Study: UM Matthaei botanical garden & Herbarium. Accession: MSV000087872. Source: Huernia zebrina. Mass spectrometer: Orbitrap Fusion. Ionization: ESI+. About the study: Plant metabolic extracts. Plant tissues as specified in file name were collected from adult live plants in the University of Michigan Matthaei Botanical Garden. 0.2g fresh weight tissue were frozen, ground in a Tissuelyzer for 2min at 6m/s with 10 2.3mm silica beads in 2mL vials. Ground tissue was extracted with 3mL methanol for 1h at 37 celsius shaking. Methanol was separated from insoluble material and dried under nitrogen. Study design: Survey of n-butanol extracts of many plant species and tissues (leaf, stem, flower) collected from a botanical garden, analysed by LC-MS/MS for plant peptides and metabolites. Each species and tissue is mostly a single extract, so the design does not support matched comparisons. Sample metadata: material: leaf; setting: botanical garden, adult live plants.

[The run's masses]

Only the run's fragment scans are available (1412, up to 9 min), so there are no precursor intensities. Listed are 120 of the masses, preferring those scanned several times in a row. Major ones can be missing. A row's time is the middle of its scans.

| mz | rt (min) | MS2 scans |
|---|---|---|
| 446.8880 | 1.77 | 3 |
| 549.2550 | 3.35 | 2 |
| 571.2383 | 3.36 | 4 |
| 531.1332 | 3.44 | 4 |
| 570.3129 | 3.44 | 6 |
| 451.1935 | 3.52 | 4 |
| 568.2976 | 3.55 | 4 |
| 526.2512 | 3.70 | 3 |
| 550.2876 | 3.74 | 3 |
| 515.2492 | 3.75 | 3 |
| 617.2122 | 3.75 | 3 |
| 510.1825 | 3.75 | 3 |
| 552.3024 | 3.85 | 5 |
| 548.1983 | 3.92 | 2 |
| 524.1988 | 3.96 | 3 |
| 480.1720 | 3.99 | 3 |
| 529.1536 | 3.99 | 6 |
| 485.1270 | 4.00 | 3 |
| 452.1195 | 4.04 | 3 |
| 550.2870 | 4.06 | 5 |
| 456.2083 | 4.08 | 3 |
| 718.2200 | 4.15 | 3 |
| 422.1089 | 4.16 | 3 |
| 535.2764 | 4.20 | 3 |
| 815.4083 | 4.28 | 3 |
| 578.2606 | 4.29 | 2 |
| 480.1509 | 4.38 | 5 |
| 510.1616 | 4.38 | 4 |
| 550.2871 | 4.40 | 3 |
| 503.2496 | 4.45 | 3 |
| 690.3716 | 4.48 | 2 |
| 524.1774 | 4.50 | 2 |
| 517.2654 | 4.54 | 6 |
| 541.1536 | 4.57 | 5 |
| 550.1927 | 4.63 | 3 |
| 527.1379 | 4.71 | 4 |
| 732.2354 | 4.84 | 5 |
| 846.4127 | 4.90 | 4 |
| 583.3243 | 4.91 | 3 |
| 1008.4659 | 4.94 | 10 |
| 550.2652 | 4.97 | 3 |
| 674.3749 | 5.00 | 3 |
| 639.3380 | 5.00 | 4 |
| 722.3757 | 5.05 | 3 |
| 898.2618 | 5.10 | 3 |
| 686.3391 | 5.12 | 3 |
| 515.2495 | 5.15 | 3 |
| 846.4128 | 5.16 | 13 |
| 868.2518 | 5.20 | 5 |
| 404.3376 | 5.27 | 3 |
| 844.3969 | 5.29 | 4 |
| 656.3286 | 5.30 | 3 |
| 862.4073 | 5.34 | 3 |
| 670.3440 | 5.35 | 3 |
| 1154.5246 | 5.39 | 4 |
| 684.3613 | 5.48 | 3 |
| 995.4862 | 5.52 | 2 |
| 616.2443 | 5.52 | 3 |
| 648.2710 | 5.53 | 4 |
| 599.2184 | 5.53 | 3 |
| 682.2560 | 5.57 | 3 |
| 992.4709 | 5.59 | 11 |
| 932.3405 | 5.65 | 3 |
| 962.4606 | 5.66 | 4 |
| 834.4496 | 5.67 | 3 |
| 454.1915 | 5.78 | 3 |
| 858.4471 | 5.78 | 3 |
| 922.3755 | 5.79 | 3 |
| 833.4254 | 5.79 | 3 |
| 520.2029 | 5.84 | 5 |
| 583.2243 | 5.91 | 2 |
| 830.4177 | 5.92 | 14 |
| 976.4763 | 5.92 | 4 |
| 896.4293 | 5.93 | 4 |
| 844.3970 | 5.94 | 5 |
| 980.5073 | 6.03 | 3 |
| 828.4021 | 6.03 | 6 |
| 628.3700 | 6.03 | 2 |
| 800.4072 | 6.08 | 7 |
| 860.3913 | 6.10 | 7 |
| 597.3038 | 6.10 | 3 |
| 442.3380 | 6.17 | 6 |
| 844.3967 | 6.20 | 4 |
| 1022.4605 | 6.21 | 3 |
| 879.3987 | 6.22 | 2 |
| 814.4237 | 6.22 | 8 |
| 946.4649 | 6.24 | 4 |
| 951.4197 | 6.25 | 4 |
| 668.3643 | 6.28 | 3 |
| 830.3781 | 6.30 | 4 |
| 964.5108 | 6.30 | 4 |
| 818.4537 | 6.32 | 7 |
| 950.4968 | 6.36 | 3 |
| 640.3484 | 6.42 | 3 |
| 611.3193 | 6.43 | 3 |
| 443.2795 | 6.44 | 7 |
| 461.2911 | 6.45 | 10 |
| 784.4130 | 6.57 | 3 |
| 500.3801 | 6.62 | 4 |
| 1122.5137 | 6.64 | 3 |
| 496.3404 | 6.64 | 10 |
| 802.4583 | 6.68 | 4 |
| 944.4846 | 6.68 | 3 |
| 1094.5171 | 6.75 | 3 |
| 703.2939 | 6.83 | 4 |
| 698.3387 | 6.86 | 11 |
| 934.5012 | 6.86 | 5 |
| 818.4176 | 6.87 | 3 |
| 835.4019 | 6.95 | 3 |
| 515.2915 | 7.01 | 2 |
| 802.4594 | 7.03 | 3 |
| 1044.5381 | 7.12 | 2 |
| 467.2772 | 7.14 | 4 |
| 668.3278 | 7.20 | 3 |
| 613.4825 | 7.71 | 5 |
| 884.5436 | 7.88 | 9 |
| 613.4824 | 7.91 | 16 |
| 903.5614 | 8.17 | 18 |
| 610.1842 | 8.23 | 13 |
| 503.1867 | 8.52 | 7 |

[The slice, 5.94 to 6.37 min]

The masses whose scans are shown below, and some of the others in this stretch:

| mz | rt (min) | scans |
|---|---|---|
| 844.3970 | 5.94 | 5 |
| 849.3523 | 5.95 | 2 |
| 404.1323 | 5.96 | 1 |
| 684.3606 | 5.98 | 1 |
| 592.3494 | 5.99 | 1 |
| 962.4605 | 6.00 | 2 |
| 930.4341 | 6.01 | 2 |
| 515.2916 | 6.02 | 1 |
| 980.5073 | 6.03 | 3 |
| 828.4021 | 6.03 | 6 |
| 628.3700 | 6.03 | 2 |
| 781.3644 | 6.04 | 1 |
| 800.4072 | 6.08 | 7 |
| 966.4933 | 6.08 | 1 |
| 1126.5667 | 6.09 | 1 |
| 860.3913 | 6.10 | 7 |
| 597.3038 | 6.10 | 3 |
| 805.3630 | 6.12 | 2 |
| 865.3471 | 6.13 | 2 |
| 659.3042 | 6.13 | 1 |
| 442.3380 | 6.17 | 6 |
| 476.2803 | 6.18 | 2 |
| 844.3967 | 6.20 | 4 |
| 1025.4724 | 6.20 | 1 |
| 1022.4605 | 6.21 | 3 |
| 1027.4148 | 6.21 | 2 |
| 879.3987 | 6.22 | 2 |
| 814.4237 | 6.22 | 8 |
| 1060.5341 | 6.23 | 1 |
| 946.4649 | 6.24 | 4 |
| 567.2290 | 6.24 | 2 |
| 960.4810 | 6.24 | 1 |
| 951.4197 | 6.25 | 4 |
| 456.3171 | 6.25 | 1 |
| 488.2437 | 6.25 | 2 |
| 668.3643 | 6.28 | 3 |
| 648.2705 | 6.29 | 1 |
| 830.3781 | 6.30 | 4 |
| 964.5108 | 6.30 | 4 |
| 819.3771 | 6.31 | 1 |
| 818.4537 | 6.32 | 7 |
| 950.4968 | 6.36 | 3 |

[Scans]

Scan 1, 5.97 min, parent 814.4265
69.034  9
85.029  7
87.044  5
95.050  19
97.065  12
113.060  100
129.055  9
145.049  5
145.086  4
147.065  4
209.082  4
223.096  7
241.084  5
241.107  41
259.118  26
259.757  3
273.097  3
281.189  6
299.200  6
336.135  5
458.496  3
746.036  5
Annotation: C40H64NO16+; most likely C40H60O16 as [M+NH4]+. No structure assigned. Confidence 0.94.
Peaks: 69.034 C4H5O+; 85.029 C4H5O2+; 87.044 C4H7O2+; 95.050 C6H7O+; 97.065 C6H9O+; 113.060 C6H9O2+; 129.055 C6H9O3+; 223.096 C12H15O4+; 241.107 C12H17O5+; 259.118 C12H19O6+; 281.189 C20H25O+; 299.200 C20H27O2+

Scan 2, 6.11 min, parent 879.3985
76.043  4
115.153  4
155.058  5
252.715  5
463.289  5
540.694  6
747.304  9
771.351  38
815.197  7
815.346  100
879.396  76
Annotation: Tentatively CCCCOCC=Cc1cc(OC)c(OC2OC(CO)C(O)C(O)C2O)c(OC)c1 or a related isomer (C21H32O9, [2M+Na]+). Another ion of the same compound would help confirm this. Confidence 0.53.

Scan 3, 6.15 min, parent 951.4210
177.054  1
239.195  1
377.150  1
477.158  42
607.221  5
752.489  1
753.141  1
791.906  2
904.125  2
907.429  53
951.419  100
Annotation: Best ion formula, uncertain: C45H68NaO20+. Confidence 0.71.
Peaks: 477.158 C18H30NaO13+; 907.429 C44H68NaO18+ (CO2 lost); 951.419 C45H68NaO20+ (precursor)

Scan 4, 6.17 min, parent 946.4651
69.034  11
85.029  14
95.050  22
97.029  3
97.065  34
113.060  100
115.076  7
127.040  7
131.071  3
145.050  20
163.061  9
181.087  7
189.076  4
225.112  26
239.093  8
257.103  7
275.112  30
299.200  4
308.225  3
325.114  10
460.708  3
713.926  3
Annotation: C45H72NO20+; most likely C45H68O20 as [M+NH4]+. No structure assigned. Confidence 0.97.
Peaks: 69.034 C4H5O+; 85.029 C4H5O2+; 95.050 C6H7O+; 97.065 C6H9O+; 113.060 C6H9O2+; 115.076 C6H11O2+; 163.061 C6H11O5+; 181.087 C10H13O3+; 225.112 C12H17O4+; 239.093 C12H15O5+; 257.103 C12H17O6+; 275.112 C12H19O7+; 325.114 C12H21O10+

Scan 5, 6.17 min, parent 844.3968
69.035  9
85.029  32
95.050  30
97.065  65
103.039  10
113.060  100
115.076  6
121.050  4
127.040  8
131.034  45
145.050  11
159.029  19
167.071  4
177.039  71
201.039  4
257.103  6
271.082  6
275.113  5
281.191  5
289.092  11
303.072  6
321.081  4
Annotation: C40H62NO18+; most likely C40H58O18 as [M+NH4]+. No structure assigned. Confidence 0.96. Likely class: Steroids and steroid derivatives.
Peaks: 69.035 C4H5O+; 85.029 C4H5O2+; 95.050 C6H7O+; 97.065 C6H9O+; 103.039 C4H7O3+; 113.060 C6H9O2+; 115.076 C6H11O2+; 131.034 C5H7O4+; 159.029 C6H7O5+; 177.039 C6H9O6+; 201.039 C8H9O6+; 257.103 C12H17O6+; 271.082 C12H15O7+; 275.113 C12H19O7+; 281.191 C20H25O+; 289.092 C12H17O8+; 303.072 C12H15O9+

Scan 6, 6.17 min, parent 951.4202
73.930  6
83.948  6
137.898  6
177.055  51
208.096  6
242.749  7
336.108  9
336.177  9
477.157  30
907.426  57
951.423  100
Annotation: Elutes with scan 4, and together they fit one molecule, C45H68O20, as [M+NH4]+ there and [M+Na]+ here. So this ion is probably C45H68NaO20+.
Peaks: 177.055 C10H9O3+; 907.426 C44H68NaO18+ (CO2 lost); 951.423 C45H68NaO20+ (precursor)

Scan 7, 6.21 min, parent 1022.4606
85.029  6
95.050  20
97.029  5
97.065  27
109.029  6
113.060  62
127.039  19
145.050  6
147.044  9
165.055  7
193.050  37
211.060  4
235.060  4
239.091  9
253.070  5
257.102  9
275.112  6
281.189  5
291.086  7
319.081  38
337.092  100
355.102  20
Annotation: By mass alone: 113.060 C6H9O2+, 109.029 C6H5O2+, 97.065 C6H9O+, 95.050 C6H7O+, 85.029 C4H5O2+.

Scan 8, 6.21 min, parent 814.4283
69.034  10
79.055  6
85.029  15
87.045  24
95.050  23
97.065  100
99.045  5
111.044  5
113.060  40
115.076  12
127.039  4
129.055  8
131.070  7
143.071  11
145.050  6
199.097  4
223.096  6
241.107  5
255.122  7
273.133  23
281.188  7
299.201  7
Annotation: By mass alone: 143.071 C7H11O3+, 131.070 C6H11O3+, 115.076 C6H11O2+, 113.060 C6H9O2+, 99.045 C5H7O2+, 97.065 C6H9O+, 95.050 C6H7O+, 87.045 C4H7O2+, 85.029 C4H5O2+, 79.055 C6H7+, 69.034 C4H5O+.

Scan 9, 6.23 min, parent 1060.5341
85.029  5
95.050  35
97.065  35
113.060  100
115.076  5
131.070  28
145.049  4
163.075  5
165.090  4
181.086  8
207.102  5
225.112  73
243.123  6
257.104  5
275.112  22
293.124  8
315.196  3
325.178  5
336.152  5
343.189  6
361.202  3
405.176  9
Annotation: Best ion formula, uncertain: C51H82NO22+. Confidence 0.55.
Peaks: 85.029 C4H5O2+; 95.050 C6H7O+; 97.065 C6H9O+; 113.060 C6H9O2+; 115.076 C6H11O2+; 131.070 C6H11O3+; 163.075 C10H11O2+; 181.086 C10H13O3+; 207.102 C12H15O3+; 225.112 C12H17O4+; 243.123 C12H19O5+; 257.104 C12H17O6+; 275.112 C12H19O7+; 293.124 C12H21O8+; 343.189 C21H27O4+; 405.176 C18H29O10+

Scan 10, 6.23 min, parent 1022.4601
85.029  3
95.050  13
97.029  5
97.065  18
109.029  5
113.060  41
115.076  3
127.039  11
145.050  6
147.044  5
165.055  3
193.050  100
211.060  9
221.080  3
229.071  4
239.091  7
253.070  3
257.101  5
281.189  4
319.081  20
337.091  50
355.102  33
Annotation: By mass alone: 113.060 C6H9O2+, 97.065 C6H9O+, 95.050 C6H7O+.

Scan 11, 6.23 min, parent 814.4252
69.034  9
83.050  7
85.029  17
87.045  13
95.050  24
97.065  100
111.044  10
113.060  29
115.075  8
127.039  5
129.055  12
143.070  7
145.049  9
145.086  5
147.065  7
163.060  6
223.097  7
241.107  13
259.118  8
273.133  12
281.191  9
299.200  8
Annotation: C40H64NO16+; most likely C40H60O16 as [M+NH4]+. No structure assigned. Confidence 0.98.
Peaks: 69.034 C4H5O+; 83.050 C5H7O+; 85.029 C4H5O2+; 87.045 C4H7O2+; 95.050 C6H7O+; 97.065 C6H9O+; 111.044 C6H7O2+; 113.060 C6H9O2+; 115.075 C6H11O2+; 129.055 C6H9O3+; 143.070 C7H11O3+; 145.086 C7H13O3+; 147.065 C6H11O4+; 163.060 C6H11O5+; 223.097 C12H15O4+; 241.107 C12H17O5+; 259.118 C12H19O6+; 273.133 C13H21O6+; 281.191 C20H25O+; 299.200 C20H27O2+

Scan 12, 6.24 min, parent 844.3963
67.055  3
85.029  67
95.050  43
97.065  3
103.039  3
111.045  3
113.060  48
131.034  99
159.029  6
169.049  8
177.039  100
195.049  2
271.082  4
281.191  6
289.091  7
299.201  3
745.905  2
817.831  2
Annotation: C40H62NO18+; most likely C40H58O18 as [M+NH4]+. No structure assigned. Confidence 0.94.
Peaks: 85.029 C4H5O2+; 95.050 C6H7O+; 113.060 C6H9O2+; 131.034 C5H7O4+; 159.029 C6H7O5+; 169.049 C8H9O4+; 177.039 C6H9O6+; 271.082 C12H15O7+; 281.191 C20H25O+; 289.091 C12H17O8+

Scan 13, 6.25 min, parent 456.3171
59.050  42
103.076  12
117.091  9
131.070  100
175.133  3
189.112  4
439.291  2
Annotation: C21H46NO9+; most likely C21H42O9 as [M+NH4]+. No structure assigned. Confidence 0.99. Likely class: Organooxygen compounds.
Peaks: 59.050 C3H7O+; 103.076 C5H11O2+; 117.091 C6H13O2+; 131.070 C6H11O3+; 189.112 C9H17O4+
Possible structures for C21H42O9 [M+NH4]+ (probability): CC(O)COC(C)COC(C)COC(C)COC(C)COC(C)COC(C)C(=O)O (in silico): 0.15; CC(O)COC(C)COC(C)COC(C)COC(C)COC(C)COCCC(=O)O: 0.05; none of these: 0.80

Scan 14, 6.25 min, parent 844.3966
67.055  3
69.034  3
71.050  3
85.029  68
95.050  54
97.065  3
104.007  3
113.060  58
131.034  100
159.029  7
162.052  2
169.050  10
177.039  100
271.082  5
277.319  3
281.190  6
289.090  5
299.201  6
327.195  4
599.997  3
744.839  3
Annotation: C40H62NO18+; most likely C40H58O18 as [M+NH4]+. No structure assigned. Confidence 0.94.
Peaks: 85.029 C4H5O2+; 95.050 C6H7O+; 113.060 C6H9O2+; 131.034 C5H7O4+; 159.029 C6H7O5+; 169.050 C8H9O4+; 177.039 C6H9O6+; 271.082 C12H15O7+; 281.190 C20H25O+; 299.201 C20H27O2+; 327.195 C21H27O3+

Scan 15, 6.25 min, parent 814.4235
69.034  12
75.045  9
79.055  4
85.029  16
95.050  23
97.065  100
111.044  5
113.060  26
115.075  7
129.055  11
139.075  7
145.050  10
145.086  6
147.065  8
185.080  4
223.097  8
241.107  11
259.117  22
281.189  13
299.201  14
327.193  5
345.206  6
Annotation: C40H64NO16+; most likely C40H60O16 as [M+NH4]+. No structure assigned. Confidence 0.99.
Peaks: 69.034 C4H5O+; 75.045 C3H7O2+; 79.055 C6H7+; 85.029 C4H5O2+; 95.050 C6H7O+; 97.065 C6H9O+; 111.044 C6H7O2+; 113.060 C6H9O2+; 115.075 C6H11O2+; 129.055 C6H9O3+; 139.075 C8H11O2+; 145.086 C7H13O3+; 147.065 C6H11O4+; 185.080 C9H13O4+; 223.097 C12H15O4+; 241.107 C12H17O5+; 259.117 C12H19O6+; 281.189 C20H25O+; 299.201 C20H27O2+; 345.206 C21H29O4+

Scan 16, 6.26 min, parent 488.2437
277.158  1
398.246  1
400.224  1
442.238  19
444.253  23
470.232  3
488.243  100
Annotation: Best ion formula, uncertain: C30H34NO5+. Confidence 0.57.
Peaks: 442.238 C29H32NO3+ (CH2O2 lost); 444.253 C29H34NO3+ (CO2 lost); 470.232 C30H32NO4+ (H2O lost); 488.243 C30H34NO5+ (precursor)

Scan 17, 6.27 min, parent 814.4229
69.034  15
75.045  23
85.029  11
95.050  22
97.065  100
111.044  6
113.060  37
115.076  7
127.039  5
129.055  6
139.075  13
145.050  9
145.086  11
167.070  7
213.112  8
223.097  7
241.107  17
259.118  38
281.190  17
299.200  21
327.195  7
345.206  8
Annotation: C40H64NO16+; most likely C40H60O16 as [M+NH4]+. No structure assigned. Confidence 0.98.
Peaks: 69.034 C4H5O+; 75.045 C3H7O2+; 85.029 C4H5O2+; 95.050 C6H7O+; 97.065 C6H9O+; 111.044 C6H7O2+; 113.060 C6H9O2+; 115.076 C6H11O2+; 129.055 C6H9O3+; 139.075 C8H11O2+; 145.086 C7H13O3+; 167.070 C9H11O3+; 213.112 C11H17O4+; 223.097 C12H15O4+; 241.107 C12H17O5+; 259.118 C12H19O6+; 281.190 C20H25O+; 299.200 C20H27O2+; 327.195 C21H27O3+; 345.206 C21H29O4+

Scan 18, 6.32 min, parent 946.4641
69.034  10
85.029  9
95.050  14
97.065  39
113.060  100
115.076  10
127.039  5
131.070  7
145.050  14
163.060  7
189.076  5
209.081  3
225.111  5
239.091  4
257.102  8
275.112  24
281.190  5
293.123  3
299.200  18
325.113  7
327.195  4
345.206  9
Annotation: C45H72NO20+; most likely C45H68O20 as [M+NH4]+. No structure assigned. Confidence 0.96. Likely class: Organooxygen compounds.
Peaks: 69.034 C4H5O+; 85.029 C4H5O2+; 95.050 C6H7O+; 97.065 C6H9O+; 113.060 C6H9O2+; 115.076 C6H11O2+; 131.070 C6H11O3+; 163.060 C6H11O5+; 189.076 C8H13O5+; 225.111 C12H17O4+; 239.091 C12H15O5+; 257.102 C12H17O6+; 275.112 C12H19O7+; 281.190 C20H25O+; 299.200 C20H27O2+; 325.113 C12H21O10+; 327.195 C21H27O3+; 345.206 C21H29O4+

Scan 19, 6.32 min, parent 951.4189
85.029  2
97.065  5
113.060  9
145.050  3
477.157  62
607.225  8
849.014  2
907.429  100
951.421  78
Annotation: Comes out with scan 4, and the two masses fit one molecule, C45H68O20, as [M+NH4]+ there and [M+Na]+ here. That would make the ion C45H68NaO20+.
Peaks: 97.065 C6H9O+; 113.060 C6H9O2+; 607.225 C26H39O16+; 907.429 C44H68NaO18+ (CO2 lost); 951.421 C45H68NaO20+ (precursor)

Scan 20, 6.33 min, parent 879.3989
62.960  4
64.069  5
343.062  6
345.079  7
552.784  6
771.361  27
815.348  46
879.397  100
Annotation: Ion formula C42H64NaO18+; adduct and structure open. Confidence 0.90.
Peaks: 343.062 C21H11O5+; 345.079 C12H18NaO10+; 879.397 C42H64NaO18+ (precursor)

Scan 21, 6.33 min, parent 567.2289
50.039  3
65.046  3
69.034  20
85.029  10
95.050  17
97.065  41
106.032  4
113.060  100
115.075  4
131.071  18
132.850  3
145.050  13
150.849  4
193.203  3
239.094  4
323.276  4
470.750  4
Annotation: Best ion formula, uncertain: C24H39O15+. Confidence 0.65.
Peaks: 69.034 C4H5O+; 85.029 C4H5O2+; 95.050 C6H7O+; 97.065 C6H9O+; 113.060 C6H9O2+; 131.071 C6H11O3+

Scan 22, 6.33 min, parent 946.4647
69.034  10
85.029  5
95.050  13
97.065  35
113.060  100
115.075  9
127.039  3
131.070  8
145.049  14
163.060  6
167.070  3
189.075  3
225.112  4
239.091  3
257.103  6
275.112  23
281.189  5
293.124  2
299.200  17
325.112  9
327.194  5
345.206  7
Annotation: C45H72NO20+; most likely C45H68O20 as [M+NH4]+. No structure assigned. Confidence 0.96.
Peaks: 69.034 C4H5O+; 85.029 C4H5O2+; 95.050 C6H7O+; 97.065 C6H9O+; 113.060 C6H9O2+; 115.075 C6H11O2+; 131.070 C6H11O3+; 163.060 C6H11O5+; 257.103 C12H17O6+; 275.112 C12H19O7+; 281.189 C20H25O+; 299.200 C20H27O2+; 325.112 C12H21O10+; 327.194 C21H27O3+; 345.206 C21H29O4+

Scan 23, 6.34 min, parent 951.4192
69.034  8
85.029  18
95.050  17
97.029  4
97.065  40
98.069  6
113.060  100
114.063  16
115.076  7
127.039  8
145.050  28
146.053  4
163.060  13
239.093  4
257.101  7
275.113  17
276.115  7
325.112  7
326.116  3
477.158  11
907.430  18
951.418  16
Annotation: Elutes with scan 4, and together they fit one molecule, C45H68O20, as [M+NH4]+ there and [M+Na]+ here. That would make the ion C45H68NaO20+.
Peaks: 69.034 C4H5O+; 85.029 C4H5O2+; 95.050 C6H7O+; 97.065 C6H9O+; 113.060 C6H9O2+; 115.076 C6H11O2+; 163.060 C6H11O5+; 239.093 C12H15O5+; 275.113 C12H19O7+; 477.158 C18H30NaO13+; 907.430 C44H68NaO18+ (CO2 lost); 951.418 C45H68NaO20+ (precursor)

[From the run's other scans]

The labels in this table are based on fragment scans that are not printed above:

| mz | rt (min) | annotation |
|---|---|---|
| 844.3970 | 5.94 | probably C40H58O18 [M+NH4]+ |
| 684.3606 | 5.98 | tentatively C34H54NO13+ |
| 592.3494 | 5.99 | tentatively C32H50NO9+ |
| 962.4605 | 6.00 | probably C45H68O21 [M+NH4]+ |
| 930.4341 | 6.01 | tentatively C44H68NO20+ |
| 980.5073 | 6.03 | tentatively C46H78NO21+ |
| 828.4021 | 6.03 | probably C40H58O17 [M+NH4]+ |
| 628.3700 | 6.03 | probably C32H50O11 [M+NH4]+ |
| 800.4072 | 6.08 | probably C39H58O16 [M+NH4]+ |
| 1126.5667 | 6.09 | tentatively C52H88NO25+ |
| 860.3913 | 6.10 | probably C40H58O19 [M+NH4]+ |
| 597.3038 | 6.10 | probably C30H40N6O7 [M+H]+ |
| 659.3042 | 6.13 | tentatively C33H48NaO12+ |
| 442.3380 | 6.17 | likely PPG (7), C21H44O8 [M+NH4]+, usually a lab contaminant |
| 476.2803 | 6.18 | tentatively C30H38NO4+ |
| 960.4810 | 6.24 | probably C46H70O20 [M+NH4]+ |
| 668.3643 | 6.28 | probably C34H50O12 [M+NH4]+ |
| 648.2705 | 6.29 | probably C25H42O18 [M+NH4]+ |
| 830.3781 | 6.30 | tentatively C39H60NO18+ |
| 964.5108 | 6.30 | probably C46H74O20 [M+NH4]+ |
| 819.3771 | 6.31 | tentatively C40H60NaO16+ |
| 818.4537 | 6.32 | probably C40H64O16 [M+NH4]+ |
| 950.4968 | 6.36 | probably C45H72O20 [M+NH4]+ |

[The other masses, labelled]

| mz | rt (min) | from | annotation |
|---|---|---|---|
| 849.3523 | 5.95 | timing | probably [M+Na]+ of the molecule that gives 844.3970 (C40H58O18) |
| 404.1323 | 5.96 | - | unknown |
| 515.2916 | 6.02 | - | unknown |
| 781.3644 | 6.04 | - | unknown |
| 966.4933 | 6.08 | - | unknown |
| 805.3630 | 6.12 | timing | probably [M+Na]+ of the molecule that gives 800.4072 (C39H58O16) |
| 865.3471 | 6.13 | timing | probably [M+Na]+ of the molecule that gives 860.3913 (C40H58O19) |
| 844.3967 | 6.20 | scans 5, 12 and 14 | probably C40H58O18 [M+NH4]+ |
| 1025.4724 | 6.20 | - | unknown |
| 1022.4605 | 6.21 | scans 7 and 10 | unknown |
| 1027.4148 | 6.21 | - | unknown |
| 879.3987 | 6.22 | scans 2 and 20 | tentatively CCCCOCC=Cc1cc(OC)c(OC2OC(CO)C(O)C(O)C2O)c(OC)c1 or an isomer, C21H32O9 [2M+Na]+ |
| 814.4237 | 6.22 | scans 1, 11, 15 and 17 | probably C40H60O16 [M+NH4]+ |
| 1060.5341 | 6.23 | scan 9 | tentatively C51H82NO22+ |
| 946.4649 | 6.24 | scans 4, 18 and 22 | probably C45H68O20 [M+NH4]+ |
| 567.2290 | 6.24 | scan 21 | tentatively C24H39O15+ |
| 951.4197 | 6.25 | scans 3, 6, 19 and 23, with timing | probably [M+Na]+ of the molecule that gives 946.4649 (C45H68O20) |
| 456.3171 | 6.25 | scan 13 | probably C21H42O9 [M+NH4]+ |
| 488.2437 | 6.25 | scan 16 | tentatively C30H34NO5+ |

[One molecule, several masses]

- At 5.94 min, 2 masses probably come from one molecule, C40H58O18: 844.3970 [M+NH4]+ and 849.3523 [M+Na]+.
- At 6.08 min, 2 masses probably come from one molecule, C39H58O16: 800.4072 [M+NH4]+ and 805.3630 [M+Na]+.
- At 6.10 min, 2 masses probably come from one molecule, C40H58O19: 860.3913 [M+NH4]+ and 865.3471 [M+Na]+.
- At 6.24 min, 2 masses probably come from one molecule, C45H68O20: 946.4649 [M+NH4]+ and 951.4197 [M+Na]+.